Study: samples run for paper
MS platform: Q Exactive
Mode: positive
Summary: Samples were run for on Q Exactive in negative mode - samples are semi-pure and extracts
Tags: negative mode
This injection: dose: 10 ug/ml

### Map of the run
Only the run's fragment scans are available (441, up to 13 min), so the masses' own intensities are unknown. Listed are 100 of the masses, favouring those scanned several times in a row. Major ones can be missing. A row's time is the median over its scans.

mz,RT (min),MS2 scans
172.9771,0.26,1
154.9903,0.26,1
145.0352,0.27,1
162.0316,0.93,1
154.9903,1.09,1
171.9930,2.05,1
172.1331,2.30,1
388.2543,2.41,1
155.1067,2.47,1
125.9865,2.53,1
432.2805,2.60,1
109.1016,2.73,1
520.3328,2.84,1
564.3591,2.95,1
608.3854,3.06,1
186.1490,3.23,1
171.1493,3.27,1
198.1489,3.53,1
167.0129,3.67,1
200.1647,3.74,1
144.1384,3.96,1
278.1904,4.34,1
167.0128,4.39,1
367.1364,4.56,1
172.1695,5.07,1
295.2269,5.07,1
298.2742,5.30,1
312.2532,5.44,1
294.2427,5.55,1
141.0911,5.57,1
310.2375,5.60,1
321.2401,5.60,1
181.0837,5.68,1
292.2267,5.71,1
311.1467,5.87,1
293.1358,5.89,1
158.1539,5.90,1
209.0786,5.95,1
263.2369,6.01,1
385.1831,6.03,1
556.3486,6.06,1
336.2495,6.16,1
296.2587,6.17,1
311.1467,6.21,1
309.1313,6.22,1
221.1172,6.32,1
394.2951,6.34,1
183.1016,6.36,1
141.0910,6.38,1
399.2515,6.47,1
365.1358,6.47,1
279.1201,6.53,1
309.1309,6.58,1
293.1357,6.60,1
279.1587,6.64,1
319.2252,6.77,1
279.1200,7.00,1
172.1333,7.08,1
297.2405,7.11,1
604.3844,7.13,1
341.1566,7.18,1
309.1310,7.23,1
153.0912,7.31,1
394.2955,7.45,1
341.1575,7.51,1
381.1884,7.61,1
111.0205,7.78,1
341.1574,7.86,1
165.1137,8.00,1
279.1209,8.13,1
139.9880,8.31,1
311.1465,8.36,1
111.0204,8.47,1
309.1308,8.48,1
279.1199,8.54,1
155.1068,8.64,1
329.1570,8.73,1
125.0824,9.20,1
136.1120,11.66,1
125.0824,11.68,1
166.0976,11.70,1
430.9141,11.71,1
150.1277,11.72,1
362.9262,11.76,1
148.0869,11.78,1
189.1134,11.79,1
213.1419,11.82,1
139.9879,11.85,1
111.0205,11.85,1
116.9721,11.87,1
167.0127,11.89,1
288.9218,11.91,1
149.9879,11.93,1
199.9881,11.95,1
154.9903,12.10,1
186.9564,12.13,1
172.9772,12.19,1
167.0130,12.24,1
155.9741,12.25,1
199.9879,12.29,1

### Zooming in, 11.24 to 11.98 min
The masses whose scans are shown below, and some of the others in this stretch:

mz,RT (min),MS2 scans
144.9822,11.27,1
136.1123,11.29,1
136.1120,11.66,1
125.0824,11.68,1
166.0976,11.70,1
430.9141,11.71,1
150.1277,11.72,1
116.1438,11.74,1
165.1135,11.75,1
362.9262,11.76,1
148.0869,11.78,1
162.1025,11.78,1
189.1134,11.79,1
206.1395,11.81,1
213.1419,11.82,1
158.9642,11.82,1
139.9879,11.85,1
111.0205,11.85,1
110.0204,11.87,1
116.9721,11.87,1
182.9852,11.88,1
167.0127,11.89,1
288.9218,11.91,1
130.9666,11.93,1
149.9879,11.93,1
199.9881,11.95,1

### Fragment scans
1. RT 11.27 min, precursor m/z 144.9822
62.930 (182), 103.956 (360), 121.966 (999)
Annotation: Reads as inorganic or metal-containing ion.

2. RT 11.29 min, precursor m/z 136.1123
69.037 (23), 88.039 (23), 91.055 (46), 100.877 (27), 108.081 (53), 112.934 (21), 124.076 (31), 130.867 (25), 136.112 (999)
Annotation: Composition C9H14N+; not identified further.

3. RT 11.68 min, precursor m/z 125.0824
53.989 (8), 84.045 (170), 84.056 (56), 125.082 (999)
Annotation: Tentative composition C5H9N4+.

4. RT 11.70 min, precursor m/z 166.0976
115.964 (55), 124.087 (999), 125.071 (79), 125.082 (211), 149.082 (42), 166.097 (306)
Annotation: Likely formula C8H11N3O ([M+H]+, ion C8H12N3O+).
Candidates for C8H11N3O [M+H]+, with the chance of each:
  N-(2,5-dimethylpyrimidin-4-yl)acetamide, CC(=O)Nc1nc(C)ncc1C (in silico): 9%
  CC(=O)Nc1cnc(C)nc1C (in silico): 4%
  CC(=O)Nc1nc(C)cnc1C (in silico): 4%
  none of these: 83%
Peak formulas, by exact mass:
  124.087 C6H10N3+ loss of C2H2O
  125.071 C6H9N2O+ loss of C2H3N
  166.097 C8H12N3O+ (precursor)

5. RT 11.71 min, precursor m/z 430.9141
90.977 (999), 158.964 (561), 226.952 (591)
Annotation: Reads as salt cluster ion.

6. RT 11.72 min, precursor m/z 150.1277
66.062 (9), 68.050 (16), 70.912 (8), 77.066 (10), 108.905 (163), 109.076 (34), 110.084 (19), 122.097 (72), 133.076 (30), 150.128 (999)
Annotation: Tentative composition C10H16N+.

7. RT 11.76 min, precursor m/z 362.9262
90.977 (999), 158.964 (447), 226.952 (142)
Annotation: Reads as salt cluster ion.

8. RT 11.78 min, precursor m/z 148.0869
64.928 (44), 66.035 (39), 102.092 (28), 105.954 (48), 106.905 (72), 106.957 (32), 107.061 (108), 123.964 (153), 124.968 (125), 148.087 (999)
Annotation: Tentative composition C8H10N3+.

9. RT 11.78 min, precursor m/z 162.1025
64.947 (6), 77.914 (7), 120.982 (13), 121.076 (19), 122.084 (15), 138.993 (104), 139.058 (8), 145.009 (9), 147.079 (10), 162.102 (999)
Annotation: Tentative composition C9H12N3+. This spectrum alone may not be enough to confirm it.

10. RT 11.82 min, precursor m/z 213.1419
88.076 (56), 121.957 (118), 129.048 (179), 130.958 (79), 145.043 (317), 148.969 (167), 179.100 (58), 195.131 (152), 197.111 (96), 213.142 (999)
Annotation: Neutral losses: H2O to 195.131.

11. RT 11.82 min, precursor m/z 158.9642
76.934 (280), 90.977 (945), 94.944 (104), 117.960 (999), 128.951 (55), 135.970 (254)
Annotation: Reads as salt cluster ion.

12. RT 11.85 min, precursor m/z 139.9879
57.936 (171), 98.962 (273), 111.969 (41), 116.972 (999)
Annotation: Reads as inorganic or metal-containing ion.

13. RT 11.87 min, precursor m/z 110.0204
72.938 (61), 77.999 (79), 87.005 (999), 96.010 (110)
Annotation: Reads as inorganic or metal-containing ion.

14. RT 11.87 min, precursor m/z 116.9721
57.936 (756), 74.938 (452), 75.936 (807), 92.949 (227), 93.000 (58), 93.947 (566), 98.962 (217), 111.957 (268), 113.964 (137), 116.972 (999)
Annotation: Reads as inorganic or metal-containing ion.

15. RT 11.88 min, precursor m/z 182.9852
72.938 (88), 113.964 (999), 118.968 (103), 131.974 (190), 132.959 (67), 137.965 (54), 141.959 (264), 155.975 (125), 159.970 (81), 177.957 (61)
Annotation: Reads as inorganic or metal-containing ion.

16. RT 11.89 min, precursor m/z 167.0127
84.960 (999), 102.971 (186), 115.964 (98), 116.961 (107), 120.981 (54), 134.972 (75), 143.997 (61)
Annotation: Reads as inorganic or metal-containing ion.

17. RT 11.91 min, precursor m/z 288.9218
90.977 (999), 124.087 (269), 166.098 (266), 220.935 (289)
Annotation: Reads as inorganic or metal-containing ion.

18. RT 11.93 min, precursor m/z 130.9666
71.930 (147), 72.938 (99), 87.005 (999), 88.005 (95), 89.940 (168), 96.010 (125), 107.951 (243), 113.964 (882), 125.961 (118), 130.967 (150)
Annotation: Reads as inorganic or metal-containing ion. A better scan would help confirm this.

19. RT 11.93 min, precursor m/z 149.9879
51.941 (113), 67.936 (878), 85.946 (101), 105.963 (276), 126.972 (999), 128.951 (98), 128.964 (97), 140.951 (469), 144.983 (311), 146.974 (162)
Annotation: Reads as inorganic or metal-containing ion.

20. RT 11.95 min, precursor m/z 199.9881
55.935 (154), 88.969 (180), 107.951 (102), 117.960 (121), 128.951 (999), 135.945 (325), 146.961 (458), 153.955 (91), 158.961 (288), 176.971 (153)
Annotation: Reads as inorganic or metal-containing ion.

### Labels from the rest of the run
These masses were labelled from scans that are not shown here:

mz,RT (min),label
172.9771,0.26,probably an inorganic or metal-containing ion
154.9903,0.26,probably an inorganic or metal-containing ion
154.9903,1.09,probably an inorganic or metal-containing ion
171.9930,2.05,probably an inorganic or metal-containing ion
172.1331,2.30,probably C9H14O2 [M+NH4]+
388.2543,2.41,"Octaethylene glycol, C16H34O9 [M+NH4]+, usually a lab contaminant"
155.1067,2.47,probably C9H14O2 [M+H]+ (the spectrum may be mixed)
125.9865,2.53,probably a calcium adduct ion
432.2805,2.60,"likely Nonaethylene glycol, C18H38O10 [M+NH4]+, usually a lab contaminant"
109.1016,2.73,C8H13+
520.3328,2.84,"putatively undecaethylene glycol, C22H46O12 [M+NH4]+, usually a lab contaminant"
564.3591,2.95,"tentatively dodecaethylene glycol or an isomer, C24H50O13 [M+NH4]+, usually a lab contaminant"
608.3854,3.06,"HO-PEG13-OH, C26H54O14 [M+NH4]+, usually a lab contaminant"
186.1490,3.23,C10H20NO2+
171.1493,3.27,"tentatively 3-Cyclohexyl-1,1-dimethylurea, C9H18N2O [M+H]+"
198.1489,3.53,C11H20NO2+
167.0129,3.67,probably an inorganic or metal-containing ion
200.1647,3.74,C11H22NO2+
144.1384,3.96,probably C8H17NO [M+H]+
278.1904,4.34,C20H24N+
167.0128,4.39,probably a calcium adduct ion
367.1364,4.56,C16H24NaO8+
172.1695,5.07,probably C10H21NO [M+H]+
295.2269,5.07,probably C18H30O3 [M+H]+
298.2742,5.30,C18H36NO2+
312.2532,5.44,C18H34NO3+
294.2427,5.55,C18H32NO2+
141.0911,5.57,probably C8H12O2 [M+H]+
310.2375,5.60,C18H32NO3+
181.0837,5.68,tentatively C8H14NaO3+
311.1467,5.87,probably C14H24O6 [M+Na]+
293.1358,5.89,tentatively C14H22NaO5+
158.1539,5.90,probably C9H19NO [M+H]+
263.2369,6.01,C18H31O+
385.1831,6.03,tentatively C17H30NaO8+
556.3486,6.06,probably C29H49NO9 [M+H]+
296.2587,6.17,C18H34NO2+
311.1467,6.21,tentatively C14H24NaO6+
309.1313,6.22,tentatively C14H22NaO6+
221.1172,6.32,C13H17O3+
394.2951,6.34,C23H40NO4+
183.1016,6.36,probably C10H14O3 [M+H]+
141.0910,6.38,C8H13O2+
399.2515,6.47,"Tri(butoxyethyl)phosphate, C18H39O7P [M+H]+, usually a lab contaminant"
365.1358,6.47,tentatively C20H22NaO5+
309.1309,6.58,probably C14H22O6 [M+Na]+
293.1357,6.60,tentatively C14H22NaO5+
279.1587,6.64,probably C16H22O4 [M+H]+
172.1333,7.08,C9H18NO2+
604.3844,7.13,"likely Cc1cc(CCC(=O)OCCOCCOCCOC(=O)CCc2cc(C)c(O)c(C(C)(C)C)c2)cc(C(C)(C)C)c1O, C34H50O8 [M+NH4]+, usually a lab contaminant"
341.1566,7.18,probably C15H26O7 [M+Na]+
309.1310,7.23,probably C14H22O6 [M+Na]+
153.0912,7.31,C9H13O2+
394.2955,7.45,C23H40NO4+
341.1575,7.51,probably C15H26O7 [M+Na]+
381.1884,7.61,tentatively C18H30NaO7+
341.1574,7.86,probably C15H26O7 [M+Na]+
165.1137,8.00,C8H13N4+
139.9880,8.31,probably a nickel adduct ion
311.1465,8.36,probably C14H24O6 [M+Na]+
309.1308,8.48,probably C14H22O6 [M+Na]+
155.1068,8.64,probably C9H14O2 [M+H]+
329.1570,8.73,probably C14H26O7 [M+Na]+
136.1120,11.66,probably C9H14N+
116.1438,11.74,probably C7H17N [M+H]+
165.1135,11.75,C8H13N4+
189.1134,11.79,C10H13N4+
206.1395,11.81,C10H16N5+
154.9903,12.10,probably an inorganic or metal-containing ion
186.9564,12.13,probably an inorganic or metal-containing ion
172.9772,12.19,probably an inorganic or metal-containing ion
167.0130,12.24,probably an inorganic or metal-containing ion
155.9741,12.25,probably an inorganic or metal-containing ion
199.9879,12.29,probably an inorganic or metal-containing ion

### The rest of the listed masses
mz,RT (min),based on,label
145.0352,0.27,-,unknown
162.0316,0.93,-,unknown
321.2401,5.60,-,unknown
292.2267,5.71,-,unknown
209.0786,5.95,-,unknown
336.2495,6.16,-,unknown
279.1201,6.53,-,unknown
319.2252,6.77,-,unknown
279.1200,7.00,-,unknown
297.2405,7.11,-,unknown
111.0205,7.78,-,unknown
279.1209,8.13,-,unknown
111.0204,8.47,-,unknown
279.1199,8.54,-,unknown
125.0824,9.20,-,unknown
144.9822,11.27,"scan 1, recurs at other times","probably an inorganic or metal-containing ion (perhaps background, or a peak's tail)"
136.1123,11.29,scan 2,probably C9H14N+
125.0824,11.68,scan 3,tentatively C5H9N4+
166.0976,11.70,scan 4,probably C8H11N3O [M+H]+
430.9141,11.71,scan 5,probably a salt cluster ion
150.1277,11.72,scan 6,tentatively C10H16N+
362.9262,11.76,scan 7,probably a salt cluster ion
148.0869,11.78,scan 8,tentatively C8H10N3+
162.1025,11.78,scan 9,tentatively C9H12N3+
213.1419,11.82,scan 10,unknown
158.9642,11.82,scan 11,probably a salt cluster ion
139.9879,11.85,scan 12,probably an inorganic or metal-containing ion
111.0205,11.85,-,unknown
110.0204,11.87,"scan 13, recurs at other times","probably an inorganic or metal-containing ion (perhaps background, or a peak's tail)"
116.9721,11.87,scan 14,probably an inorganic or metal-containing ion
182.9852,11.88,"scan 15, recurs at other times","probably an inorganic or metal-containing ion (perhaps background, or a peak's tail)"
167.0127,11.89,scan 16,probably an inorganic or metal-containing ion
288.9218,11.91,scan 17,probably an inorganic or metal-containing ion
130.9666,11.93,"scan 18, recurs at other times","probably an inorganic or metal-containing ion (perhaps background, or a peak's tail)"
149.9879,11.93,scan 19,probably an inorganic or metal-containing ion
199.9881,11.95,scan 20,probably an inorganic or metal-containing ion